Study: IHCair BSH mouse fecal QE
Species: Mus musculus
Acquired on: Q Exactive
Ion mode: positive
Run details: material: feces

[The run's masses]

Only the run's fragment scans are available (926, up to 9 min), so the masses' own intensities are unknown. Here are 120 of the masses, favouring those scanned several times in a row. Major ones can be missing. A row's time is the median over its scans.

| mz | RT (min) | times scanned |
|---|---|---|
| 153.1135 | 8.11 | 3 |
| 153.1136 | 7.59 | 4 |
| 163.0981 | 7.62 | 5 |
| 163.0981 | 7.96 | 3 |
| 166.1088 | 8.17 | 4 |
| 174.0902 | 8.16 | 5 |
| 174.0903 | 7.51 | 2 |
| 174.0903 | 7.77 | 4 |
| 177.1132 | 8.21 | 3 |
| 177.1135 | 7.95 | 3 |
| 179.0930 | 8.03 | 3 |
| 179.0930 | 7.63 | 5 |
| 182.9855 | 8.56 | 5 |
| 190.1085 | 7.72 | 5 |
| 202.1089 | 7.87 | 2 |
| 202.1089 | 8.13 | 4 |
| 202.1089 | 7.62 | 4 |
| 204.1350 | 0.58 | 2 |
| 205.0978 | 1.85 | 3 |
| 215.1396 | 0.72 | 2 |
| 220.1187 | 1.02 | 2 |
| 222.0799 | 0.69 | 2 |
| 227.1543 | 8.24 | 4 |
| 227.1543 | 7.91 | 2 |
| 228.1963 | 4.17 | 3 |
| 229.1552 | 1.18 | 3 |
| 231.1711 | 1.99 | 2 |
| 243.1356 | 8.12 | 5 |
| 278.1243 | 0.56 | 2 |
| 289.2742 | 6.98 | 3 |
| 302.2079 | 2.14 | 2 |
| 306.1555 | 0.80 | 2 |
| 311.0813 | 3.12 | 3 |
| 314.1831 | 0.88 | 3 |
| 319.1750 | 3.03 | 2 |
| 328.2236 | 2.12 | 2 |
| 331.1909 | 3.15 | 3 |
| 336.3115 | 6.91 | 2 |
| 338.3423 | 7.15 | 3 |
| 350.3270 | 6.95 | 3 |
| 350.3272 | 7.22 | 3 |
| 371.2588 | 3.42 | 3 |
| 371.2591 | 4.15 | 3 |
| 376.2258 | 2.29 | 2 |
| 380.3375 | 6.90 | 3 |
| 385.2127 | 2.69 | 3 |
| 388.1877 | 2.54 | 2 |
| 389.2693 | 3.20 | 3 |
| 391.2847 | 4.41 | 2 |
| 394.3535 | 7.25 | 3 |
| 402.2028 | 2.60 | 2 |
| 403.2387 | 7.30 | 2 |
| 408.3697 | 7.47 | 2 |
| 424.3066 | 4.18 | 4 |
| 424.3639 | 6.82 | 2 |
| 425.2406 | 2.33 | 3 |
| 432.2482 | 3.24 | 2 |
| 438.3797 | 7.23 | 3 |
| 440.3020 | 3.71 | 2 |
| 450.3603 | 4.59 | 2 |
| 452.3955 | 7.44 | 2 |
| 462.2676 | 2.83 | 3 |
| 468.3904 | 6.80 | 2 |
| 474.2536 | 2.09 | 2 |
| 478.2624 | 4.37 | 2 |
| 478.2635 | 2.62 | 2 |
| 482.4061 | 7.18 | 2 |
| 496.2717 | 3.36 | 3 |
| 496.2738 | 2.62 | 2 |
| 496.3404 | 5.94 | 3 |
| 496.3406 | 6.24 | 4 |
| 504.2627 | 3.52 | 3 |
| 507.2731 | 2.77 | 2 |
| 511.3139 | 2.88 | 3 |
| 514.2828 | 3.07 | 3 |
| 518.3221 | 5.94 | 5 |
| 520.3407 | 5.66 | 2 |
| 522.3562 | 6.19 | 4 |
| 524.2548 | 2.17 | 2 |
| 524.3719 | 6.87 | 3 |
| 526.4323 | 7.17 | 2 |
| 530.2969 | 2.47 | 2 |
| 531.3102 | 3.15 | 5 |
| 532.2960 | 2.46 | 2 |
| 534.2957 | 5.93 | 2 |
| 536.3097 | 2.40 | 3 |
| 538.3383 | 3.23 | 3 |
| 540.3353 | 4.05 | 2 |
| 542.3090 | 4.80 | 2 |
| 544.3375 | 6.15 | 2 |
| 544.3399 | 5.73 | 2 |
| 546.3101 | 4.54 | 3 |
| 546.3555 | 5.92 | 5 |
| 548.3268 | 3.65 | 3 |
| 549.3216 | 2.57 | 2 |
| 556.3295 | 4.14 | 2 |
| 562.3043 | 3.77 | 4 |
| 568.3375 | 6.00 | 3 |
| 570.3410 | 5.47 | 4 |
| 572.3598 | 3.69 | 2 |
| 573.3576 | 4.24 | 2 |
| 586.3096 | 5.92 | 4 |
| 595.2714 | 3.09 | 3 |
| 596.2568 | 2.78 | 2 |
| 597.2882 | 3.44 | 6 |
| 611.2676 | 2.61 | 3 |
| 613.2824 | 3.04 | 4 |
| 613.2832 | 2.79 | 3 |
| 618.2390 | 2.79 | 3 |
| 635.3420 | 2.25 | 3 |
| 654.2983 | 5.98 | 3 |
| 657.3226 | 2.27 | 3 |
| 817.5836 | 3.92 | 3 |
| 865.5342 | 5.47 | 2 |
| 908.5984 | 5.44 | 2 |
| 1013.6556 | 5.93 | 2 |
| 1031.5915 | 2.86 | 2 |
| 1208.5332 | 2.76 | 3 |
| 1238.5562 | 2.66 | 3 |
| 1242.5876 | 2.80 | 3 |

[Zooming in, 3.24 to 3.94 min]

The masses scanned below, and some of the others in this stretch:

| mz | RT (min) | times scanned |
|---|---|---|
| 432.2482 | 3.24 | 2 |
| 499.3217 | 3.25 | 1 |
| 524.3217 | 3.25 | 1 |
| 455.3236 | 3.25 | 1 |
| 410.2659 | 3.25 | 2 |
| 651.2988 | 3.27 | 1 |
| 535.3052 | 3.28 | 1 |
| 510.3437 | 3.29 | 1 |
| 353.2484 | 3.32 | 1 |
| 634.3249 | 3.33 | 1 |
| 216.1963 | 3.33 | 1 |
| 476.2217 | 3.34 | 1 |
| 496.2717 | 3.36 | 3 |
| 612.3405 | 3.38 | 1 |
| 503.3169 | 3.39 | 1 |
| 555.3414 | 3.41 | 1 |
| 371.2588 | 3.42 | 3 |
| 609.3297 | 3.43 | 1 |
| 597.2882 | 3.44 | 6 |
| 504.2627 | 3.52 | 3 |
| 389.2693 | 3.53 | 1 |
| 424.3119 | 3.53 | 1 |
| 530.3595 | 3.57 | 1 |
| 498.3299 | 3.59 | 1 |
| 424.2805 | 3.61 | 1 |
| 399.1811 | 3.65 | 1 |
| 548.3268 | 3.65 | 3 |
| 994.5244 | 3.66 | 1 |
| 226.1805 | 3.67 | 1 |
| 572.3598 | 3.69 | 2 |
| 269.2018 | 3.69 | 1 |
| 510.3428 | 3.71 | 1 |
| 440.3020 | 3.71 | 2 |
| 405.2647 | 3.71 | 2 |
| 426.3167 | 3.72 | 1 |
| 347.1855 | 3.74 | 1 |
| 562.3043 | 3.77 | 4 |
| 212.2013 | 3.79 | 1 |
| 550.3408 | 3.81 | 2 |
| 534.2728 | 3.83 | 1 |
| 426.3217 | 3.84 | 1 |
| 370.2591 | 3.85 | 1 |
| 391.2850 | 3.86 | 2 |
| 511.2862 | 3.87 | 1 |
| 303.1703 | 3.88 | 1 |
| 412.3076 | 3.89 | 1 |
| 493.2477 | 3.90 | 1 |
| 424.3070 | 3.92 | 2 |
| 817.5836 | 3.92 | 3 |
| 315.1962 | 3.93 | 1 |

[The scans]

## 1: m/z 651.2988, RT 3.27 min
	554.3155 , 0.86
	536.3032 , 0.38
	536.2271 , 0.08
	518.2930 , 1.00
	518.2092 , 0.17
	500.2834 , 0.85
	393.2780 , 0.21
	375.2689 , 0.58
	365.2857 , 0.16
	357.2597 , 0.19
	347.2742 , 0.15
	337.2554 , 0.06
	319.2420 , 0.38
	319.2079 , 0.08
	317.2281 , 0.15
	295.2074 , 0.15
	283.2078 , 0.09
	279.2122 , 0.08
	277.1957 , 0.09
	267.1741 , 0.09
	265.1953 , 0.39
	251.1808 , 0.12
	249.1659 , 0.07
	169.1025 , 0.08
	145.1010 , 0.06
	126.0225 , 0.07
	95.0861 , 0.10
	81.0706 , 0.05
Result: Small ions: 145.1010 C11H13+, 95.0861 C7H11+, 81.0706 C6H9+.

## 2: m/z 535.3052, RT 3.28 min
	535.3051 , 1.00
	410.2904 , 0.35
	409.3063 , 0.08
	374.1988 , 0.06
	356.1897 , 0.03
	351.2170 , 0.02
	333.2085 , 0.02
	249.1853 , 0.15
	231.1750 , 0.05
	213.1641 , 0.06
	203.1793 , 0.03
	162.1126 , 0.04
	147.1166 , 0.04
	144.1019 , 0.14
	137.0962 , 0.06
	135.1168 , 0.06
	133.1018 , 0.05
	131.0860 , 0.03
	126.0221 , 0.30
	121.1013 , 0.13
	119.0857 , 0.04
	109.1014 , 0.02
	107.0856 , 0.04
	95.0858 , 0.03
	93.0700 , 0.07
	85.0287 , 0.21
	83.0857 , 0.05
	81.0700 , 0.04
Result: C25H47N2O8S+; most likely C25H46N2O8S as [M+H]+. No structure assigned. (p = 0.82).
Chance of each structure for C25H46N2O8S [M+H]+:
  0.18 C[N+](C)(C)CC(CC(=O)[O-])OC(=O)CCCCCCCC=CCCCCCC(=O)NCCS(=O)(=O)O (in silico)
  0.82 none of these
Fragment ions:
  81.0700 C6H9+
  83.0857 C6H11+
  85.0287 C4H5O2+
  93.0700 C7H9+
  95.0858 C7H11+
  107.0856 C8H11+
  109.1014 C8H13+
  119.0857 C9H11+
  121.1013 C9H13+
  126.0221 C2H8NO3S+
  131.0860 C10H11+
  133.1018 C10H13+
  135.1168 C10H15+
  137.0962 C9H13O+
  144.1019 C7H14NO2+
  147.1166 C11H15+
  162.1126 C7H16NO3+
  203.1793 C15H23+
  213.1641 C16H21+
  231.1750 C16H23O+
  249.1853 C16H25O2+
  333.2085 C17H33O4S+
  351.2170 C20H31O5+
  356.1897 C18H30NO4S+
  374.1988 C18H32NO5S+
  409.3063 C23H41N2O4+
  410.2904 C23H40NO5+
  535.3051 C25H47N2O8S+ precursor

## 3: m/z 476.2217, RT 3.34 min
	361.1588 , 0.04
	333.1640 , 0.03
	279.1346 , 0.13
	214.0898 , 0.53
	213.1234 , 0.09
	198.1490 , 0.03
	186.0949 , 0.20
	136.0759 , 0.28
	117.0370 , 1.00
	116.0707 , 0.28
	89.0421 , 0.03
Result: C24H34N3O5S+; most likely C24H33N3O5S as [M+H]+. No structure assigned. This scan alone may not settle the call. (p = 0.77).
Fragment ions:
  116.0707 C5H10NO2+
  117.0370 C5H9OS+
  136.0759 C8H10NO+
  186.0949 C9H16NOS+
  213.1234 C10H17N2O3+
  214.0898 C10H16NO2S+
  279.1346 C14H19N2O4+

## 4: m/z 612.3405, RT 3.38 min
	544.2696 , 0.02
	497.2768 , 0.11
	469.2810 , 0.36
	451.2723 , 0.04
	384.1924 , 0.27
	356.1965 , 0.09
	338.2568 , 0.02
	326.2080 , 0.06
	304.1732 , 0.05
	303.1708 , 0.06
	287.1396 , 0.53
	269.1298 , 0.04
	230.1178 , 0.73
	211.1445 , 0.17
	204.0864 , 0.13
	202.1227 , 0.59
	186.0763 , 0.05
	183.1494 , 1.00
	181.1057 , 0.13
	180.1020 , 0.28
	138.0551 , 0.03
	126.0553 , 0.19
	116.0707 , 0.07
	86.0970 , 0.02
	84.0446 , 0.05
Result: Small ions: 126.0553 C6H8NO2+, 116.0707 C5H10NO2+, 84.0446 C4H6NO+.

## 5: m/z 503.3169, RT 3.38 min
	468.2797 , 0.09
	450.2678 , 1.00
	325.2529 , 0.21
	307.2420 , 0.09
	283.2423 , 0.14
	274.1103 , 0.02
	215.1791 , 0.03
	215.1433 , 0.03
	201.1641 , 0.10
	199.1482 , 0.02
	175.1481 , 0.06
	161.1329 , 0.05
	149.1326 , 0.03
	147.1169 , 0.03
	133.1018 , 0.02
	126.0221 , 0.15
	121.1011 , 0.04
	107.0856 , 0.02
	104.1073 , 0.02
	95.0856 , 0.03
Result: Tentatively CC(CC(=O)NCCS(=O)(=O)O)C1CCC2C3C(O)CC4CC(O)CCC4(C)C3CCC12C (C25H43NO6S, [M+NH4]+). (p = 0.60). Likely class: Steroids and steroid derivatives.
Chance of each structure for C25H43NO6S [M+NH4]+:
  0.60 CC(CC(=O)NCCS(=O)(=O)O)C1CCC2C3C(O)CC4CC(O)CCC4(C)C3CCC12C
  0.08 CC(CC(=O)NCCS(=O)(=O)O)C1CCC2C1C(C)CC1C2C(O)CC2CC(O)CCC21C
  0.32 none of these
Fragment ions:
  126.0221 C2H8NO3S+
  161.1329 C12H17+
  175.1481 C13H19+
  201.1641 C15H21+
  325.2529 C23H33O+
  450.2678 C25H40NO4S+ (loss of 2 H2O + NH3)
  468.2797 C25H42NO5S+ (loss of H2O + NH3)

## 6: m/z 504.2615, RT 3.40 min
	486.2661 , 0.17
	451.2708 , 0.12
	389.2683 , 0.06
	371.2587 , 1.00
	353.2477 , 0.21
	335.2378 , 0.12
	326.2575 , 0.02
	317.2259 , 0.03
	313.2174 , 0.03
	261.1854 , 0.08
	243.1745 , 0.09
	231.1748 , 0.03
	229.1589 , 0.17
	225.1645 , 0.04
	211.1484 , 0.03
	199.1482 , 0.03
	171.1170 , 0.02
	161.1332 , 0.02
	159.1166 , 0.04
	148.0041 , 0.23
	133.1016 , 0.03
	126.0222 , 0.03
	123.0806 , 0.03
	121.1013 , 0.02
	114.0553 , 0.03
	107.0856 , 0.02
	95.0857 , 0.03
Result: The ion is C24H42NO8S+.

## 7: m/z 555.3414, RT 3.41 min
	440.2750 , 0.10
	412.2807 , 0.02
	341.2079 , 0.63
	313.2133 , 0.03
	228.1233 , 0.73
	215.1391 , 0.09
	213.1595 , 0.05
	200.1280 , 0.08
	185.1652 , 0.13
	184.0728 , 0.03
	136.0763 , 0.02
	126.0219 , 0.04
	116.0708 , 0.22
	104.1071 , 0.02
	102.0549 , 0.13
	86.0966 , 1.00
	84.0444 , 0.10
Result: Small ions: 116.0708 C5H10NO2+, 102.0549 C4H8NO2+, 86.0966 C5H12N+, 84.0444 C4H6NO+.

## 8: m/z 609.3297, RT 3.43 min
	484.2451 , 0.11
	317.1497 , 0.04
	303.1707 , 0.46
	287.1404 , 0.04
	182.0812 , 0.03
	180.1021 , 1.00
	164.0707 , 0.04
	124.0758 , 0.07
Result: C33H45N4O7+; most likely C33H44N4O7 as [M+H]+. No structure assigned. (p = 0.86). Likely class: Tetrapyrroles and derivatives.
Fragment ions:
  124.0758 C7H10NO+
  180.1021 C10H14NO2+
  287.1404 C16H19N2O3+
  303.1707 C17H23N2O3+
  484.2451 C26H34N3O6+

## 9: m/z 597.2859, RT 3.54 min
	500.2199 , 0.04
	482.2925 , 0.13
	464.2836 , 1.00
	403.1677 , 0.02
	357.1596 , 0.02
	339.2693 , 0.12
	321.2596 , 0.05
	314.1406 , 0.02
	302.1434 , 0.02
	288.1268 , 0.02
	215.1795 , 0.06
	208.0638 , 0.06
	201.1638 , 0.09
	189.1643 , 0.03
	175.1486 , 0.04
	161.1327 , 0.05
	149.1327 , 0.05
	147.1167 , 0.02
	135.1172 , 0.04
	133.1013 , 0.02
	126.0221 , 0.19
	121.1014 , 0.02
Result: [M+NH4]+ of C26H45NO9S2; probably Taurochenodeoxycholic acid 3-sulfate, CC(CCC(=O)NCCS(=O)(=O)O)C1CCC2C3C(O)CC4CC(OS(=O)(=O)O)CCC4(C)C3CCC12C or a near isomer. (p = 0.84). Likely class: Steroids and steroid derivatives. This scan alone may not settle the call.
Chance of each structure for C26H45NO9S2 [M+NH4]+:
  0.35 Taurochenodeoxycholic acid 3-sulfate, CC(CCC(=O)NCCS(=O)(=O)O)C1CCC2C3C(O)CC4CC(OS(=O)(=O)O)CCC4(C)C3CCC12C
  0.11 Taurochenodeoxycholic acid 7-sulfate, CC(CCC(=O)NCCS(=O)(=O)O)C1CCC2C3C(OS(=O)(=O)O)CC4CC(O)CCC4(C)C3CCC12C
  0.08 taurodeoxycholic acid 3-sulfate, CC(CCC(=O)NCCS(=O)(=O)O)C1CCC2C3CCC4CC(OS(=O)(=O)O)CCC4(C)C3CC(O)C12C
  0.46 none of these
Fragment ions:
  126.0221 C2H8NO3S+
  149.1327 C11H17+
  161.1327 C12H17+
  175.1486 C13H19+
  201.1638 C15H21+
  208.0638 C7H14NO4S+
  215.1795 C16H23+
  321.2596 C24H33+
  339.2693 C24H35O+
  464.2836 C22H42NO9+

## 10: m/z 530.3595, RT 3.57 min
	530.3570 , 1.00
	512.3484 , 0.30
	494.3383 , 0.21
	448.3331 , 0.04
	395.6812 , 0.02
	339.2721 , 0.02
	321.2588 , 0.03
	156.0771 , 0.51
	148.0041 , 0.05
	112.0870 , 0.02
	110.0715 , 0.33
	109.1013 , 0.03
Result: [M+H]+ of C30H47N3O5; probably His-CDCA, CC(CCC(=O)NC(Cc1cnc[nH]1)C(=O)O)C1CCC2C3C(O)CC4CC(O)CCC4(C)C3CCC12C or a near isomer. (p = 0.81). Likely class: Steroids and steroid derivatives.
Fragment ions:
  109.1013 C8H13+
  110.0715 C5H8N3+
  112.0870 C5H10N3+
  156.0771 C6H10N3O2+
  321.2588 C24H33+
  448.3331 C29H42N3O+
  494.3383 C30H44N3O3+ (loss of 2 H2O)
  512.3484 C30H46N3O4+ (loss of H2O)
  530.3570 C30H48N3O5+ precursor

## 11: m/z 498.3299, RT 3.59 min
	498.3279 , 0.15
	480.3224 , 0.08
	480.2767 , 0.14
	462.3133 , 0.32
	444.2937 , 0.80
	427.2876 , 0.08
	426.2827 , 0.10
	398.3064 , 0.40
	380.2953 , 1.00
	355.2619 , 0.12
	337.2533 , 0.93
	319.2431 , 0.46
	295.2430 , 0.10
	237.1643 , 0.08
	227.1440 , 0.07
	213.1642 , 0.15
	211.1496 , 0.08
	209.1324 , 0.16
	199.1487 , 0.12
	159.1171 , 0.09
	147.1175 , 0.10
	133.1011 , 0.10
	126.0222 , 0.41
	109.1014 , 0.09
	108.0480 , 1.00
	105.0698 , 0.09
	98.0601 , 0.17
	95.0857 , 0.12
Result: Small ions: 159.1171 C12H15+, 147.1175 C11H15+, 133.1011 C10H13+, 109.1014 C8H13+, 105.0698 C8H9+, 95.0857 C7H11+.

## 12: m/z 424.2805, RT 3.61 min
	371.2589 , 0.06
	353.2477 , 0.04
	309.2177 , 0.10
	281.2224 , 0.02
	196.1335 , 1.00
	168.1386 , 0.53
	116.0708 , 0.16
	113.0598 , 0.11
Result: Best ion formula, uncertain: C22H38N3O5+. (p = 0.50).
Fragment ions:
  113.0598 C6H9O2+
  116.0708 C5H10NO2+
  168.1386 C10H18NO+
  196.1335 C11H18NO2+
  309.2177 C17H29N2O3+

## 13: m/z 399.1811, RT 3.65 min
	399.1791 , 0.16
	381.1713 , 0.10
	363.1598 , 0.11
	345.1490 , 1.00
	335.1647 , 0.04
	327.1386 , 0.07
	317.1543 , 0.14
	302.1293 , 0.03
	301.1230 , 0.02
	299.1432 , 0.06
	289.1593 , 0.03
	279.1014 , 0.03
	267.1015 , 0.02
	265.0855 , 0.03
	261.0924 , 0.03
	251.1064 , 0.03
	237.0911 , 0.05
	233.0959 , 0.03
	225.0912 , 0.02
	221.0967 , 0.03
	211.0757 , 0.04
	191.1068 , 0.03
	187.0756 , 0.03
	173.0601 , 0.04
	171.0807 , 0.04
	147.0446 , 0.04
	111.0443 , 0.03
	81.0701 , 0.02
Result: C23H27O6+; most likely C23H26O6 as [M+H]+. No structure assigned. (p = 0.83).
Fragment ions:
  237.0911 C16H13O2+
  299.1432 C22H19O+
  317.1543 C22H21O2+
  327.1386 C23H19O2+
  345.1490 C23H21O3+ (loss of 3 H2O)
  363.1598 C23H23O4+ (loss of 2 H2O)
  381.1713 C23H25O5+ (loss of H2O)
  399.1791 C23H27O6+ precursor

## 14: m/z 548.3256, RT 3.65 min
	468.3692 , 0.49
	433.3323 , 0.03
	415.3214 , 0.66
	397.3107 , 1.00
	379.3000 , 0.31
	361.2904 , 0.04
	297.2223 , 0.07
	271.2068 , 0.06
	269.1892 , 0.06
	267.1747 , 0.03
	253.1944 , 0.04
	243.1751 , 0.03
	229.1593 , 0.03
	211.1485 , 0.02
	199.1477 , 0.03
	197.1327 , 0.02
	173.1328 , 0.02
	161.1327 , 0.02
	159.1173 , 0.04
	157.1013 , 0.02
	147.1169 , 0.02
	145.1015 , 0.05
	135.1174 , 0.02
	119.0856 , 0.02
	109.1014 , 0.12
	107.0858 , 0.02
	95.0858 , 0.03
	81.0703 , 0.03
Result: Best ion formula, uncertain: C27H50NO8S+.

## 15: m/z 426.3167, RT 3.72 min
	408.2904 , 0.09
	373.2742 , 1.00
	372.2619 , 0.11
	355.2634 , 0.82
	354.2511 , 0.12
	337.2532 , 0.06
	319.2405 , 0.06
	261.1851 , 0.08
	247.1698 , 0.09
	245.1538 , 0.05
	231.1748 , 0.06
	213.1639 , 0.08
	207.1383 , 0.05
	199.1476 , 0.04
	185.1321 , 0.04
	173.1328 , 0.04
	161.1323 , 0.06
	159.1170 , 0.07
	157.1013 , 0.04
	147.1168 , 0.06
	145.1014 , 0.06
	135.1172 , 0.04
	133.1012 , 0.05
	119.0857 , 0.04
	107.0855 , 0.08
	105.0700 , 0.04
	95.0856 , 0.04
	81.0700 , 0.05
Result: Small ions: 161.1323 C12H17+, 159.1170 C12H15+, 147.1168 C11H15+, 145.1014 C11H13+, 133.1012 C10H13+, 107.0855 C8H11+.

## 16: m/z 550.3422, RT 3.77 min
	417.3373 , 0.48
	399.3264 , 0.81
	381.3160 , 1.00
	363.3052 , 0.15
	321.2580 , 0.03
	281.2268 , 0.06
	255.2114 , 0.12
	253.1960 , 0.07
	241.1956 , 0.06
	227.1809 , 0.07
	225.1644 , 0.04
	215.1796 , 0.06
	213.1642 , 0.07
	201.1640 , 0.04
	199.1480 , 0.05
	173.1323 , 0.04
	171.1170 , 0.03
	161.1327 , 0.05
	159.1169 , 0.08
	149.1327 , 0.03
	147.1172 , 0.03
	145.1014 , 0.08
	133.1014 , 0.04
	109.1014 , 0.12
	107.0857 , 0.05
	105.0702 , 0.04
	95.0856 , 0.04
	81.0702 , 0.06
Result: C27H52NO8S+; most likely C27H48O8S as [M+NH4]+. No structure assigned.

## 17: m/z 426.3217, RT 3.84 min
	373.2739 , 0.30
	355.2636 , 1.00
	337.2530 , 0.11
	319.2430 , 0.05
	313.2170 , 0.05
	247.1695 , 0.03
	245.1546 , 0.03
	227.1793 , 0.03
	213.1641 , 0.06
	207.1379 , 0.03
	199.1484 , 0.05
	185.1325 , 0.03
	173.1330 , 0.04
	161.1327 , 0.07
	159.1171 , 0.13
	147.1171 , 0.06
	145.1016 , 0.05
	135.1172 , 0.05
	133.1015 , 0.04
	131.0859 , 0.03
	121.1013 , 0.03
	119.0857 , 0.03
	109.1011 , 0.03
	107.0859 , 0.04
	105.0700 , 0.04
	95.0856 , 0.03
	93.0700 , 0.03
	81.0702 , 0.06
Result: Likely Muricholic acid, CC(CCC(=O)O)C1CCC2C3C(O)C(O)C4CC(O)CCC4(C)C3CCC12C (C24H40O5, [M+NH4]+). (p = 0.73). Likely class: Steroids and steroid derivatives.
Chance of each structure for C24H40O5 [M+NH4]+:
  0.73 Muricholic acid, CC(CCC(=O)O)C1CCC2C3C(O)C(O)C4CC(O)CCC4(C)C3CCC12C
  0.05 CC(CCC(=O)O)C1CCC2C3C(O)CC4CC(O)CCC4(C)C3C(O)CC12C
  0.22 none of these
Fragment ions:
  81.0702 C6H9+
  105.0700 C8H9+
  133.1015 C10H13+
  135.1172 C10H15+
  145.1016 C11H13+
  147.1171 C11H15+
  159.1171 C12H15+
  161.1327 C12H17+
  199.1484 C15H19+
  213.1641 C16H21+
  313.2170 C21H29O2+
  337.2530 C24H33O+
  355.2636 C24H35O2+
  373.2739 C24H37O3+ (loss of 2 H2O + NH3)

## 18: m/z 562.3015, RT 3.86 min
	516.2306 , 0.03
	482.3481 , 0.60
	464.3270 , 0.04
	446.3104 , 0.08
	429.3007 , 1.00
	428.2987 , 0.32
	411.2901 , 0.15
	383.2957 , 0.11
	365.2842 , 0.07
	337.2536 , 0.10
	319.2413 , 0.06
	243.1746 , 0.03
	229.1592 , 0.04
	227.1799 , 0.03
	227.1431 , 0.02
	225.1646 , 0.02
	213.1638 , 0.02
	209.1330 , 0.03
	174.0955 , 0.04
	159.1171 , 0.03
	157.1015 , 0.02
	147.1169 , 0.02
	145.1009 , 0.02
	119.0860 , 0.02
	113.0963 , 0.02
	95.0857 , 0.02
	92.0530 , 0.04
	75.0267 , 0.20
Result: Formula candidates: C25H49NNaO9S+, score 0.16.

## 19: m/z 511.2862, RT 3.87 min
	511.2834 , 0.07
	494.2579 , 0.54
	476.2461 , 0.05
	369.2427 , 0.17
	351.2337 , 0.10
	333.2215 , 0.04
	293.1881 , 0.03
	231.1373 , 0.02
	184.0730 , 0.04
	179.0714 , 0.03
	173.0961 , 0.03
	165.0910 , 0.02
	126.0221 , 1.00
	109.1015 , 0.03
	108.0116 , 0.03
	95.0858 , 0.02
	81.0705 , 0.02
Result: Precursor loses NH3 to 494.2579. Formula candidates: C26H43N2O6S+, score 0.25.

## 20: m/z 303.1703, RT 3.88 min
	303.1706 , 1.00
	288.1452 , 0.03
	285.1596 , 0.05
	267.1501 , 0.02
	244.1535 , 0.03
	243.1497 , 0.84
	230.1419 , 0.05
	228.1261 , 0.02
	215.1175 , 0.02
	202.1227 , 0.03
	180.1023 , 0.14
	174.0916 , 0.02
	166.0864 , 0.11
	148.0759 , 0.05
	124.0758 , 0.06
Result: [M+H]+ of C17H22N2O3; a weak lead is CCC1=C(C)C(=O)NC1=Cc1[nH]c(C)c(CCC(=O)O)c1C or something close to it. (p = 0.52). Likely class: Tetrapyrroles and derivatives.
Chance of each structure for C17H22N2O3 [M+H]+:
  0.29 CCC1=C(C)C(=O)NC1=Cc1[nH]c(C)c(CCC(=O)O)c1C
  0.05 CCC1=C(CC)C(=Cc2[nH]cc(CCC(=O)O)c2C)NC1=O
  0.04 CCC1=C(C)C(=O)NC1=Cc1cc(C)c(CCCC(=O)O)[nH]1
  0.62 none of these
Fragment ions:
  124.0758 C7H10NO+
  148.0759 C9H10NO+
  166.0864 C9H12NO2+
  180.1023 C10H14NO2+
  243.1497 C15H19N2O+ (loss of C2H4O2)
  285.1596 C17H21N2O2+ (loss of H2O)
  303.1706 C17H23N2O3+ precursor

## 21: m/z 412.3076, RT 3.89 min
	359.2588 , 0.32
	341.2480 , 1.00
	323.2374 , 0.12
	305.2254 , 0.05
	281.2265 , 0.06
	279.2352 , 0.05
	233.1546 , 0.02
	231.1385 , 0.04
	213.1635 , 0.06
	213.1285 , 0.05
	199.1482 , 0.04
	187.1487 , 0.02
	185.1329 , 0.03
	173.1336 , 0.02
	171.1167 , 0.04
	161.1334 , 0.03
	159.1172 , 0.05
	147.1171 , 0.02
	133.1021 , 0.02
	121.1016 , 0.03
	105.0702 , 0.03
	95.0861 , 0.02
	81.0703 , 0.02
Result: Tentatively Norcholic acid, CC(CC(=O)O)C1CCC2C3C(O)CC4CC(O)CCC4(C)C3CC(O)C12C (C23H38O5, [M+NH4]+). (p = 0.53). Likely class: Steroids and steroid derivatives.
Chance of each structure for C23H38O5 [M+NH4]+:
  0.53 Norcholic acid, CC(CC(=O)O)C1CCC2C3C(O)CC4CC(O)CCC4(C)C3CC(O)C12C
  0.08 CC(CCC(=O)O)C1CCC2C1C(O)CC1C2C(O)CC2CC(O)CCC21C
  0.05 CC(CCC(=O)O)C1CCC2C3C(O)CC4CC(O)CCC4C3CC(O)C12C
  0.04 Noravicholic acid, CC(CC(=O)O)C1C(O)CC2C3C(O)CC4CC(O)CCC4(C)C3CCC21C
  0.04 CC(CCC(=O)O)C1C(O)CC2C1CCC1C2C(O)CC2CC(O)CCC21C
  0.26 none of these
Fragment ions:
  159.1172 C12H15+
  213.1285 C15H17O+
  213.1635 C16H21+
  281.2265 C21H29+
  323.2374 C23H31O+
  341.2480 C23H33O2+
  359.2588 C23H35O3+ (loss of 2 H2O + NH3)

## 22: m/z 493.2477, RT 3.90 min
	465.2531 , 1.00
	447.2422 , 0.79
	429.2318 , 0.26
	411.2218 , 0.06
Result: Precursor loses CO to 465.2531, CH2O2 to 447.2422, CH2O2 + H2O to 429.2318. Formula candidates: C32H33N2O3+, score 0.24.

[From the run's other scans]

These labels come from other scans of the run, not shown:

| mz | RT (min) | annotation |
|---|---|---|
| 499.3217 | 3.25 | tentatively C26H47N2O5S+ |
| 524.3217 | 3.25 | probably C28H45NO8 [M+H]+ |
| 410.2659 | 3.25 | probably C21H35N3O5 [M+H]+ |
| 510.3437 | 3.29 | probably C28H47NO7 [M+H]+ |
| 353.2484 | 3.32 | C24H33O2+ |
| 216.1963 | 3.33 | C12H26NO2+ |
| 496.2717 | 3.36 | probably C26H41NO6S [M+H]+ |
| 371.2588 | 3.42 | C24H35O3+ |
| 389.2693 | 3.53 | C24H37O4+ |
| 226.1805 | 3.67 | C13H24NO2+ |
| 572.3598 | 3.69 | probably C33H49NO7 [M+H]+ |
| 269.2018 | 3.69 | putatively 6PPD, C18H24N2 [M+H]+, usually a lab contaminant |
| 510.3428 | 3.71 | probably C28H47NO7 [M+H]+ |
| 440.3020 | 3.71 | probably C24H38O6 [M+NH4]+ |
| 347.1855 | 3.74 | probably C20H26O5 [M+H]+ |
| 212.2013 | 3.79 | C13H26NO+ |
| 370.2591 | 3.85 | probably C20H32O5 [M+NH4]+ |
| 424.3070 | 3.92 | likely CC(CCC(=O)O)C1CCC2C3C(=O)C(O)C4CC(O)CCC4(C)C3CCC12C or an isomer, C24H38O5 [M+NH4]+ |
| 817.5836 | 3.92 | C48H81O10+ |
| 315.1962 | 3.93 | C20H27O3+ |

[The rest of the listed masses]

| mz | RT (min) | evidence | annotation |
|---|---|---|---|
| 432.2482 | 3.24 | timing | probably [M+Na]+ of the molecule that gives 410.2659 (C21H35N3O5) |
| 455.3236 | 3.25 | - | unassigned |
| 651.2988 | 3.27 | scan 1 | unassigned |
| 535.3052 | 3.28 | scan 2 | probably C25H46N2O8S [M+H]+ |
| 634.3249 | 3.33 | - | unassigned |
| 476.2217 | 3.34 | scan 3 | probably C24H33N3O5S [M+H]+ |
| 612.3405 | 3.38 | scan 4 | unassigned |
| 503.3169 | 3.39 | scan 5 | tentatively CC(CC(=O)NCCS(=O)(=O)O)C1CCC2C3C(O)CC4CC(O)CCC4(C)C3CCC12C, C25H43NO6S [M+NH4]+ |
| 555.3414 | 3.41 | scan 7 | unassigned |
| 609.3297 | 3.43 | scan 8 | probably C33H44N4O7 [M+H]+ |
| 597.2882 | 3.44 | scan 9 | likely Taurochenodeoxycholic acid 3-sulfate or an isomer, C26H45NO9S2 [M+NH4]+ |
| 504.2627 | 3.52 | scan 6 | probably C24H42NO8S+ |
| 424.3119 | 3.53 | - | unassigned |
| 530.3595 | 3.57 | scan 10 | likely His-CDCA or an isomer, C30H47N3O5 [M+H]+ |
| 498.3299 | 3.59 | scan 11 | unassigned |
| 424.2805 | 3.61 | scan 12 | tentatively C22H38N3O5+ |
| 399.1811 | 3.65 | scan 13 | probably C23H26O6 [M+H]+ |
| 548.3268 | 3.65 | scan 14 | tentatively C27H50NO8S+ |
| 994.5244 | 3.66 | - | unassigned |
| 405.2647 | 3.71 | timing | probably [M+H-H2O]+ of the molecule that gives 440.3020 (C24H38O6) |
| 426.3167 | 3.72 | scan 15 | unassigned |
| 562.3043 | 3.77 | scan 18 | unassigned |
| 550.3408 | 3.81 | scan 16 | probably C27H48O8S [M+NH4]+ |
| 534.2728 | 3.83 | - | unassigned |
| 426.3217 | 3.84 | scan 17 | likely Muricholic acid, C24H40O5 [M+NH4]+ |
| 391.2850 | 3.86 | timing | probably [M+H-H2O]+ of the molecule that gives 426.3217 (likely Muricholic acid) |
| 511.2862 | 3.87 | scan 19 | unassigned |
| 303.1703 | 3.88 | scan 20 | tentatively CCC1=C(C)C(=O)NC1=Cc1[nH]c(C)c(CCC(=O)O)c1C or an isomer, C17H22N2O3 [M+H]+ |
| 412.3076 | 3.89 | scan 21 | tentatively Norcholic acid, C23H38O5 [M+NH4]+ |
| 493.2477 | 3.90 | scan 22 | unassigned |

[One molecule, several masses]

- At 3.25 min, 2 masses probably come from one molecule, C21H35N3O5: 410.2659 [M+H]+ and 432.2482 [M+Na]+.
- At 3.71 min, 2 masses probably come from one molecule, C24H38O6: 440.3020 [M+NH4]+ and 405.2647 [M+H-H2O]+.
- At 3.84 min, 2 masses probably come from one molecule, likely Muricholic acid (C24H40O5): 426.3217 [M+NH4]+ and 391.2850 [M+H-H2O]+.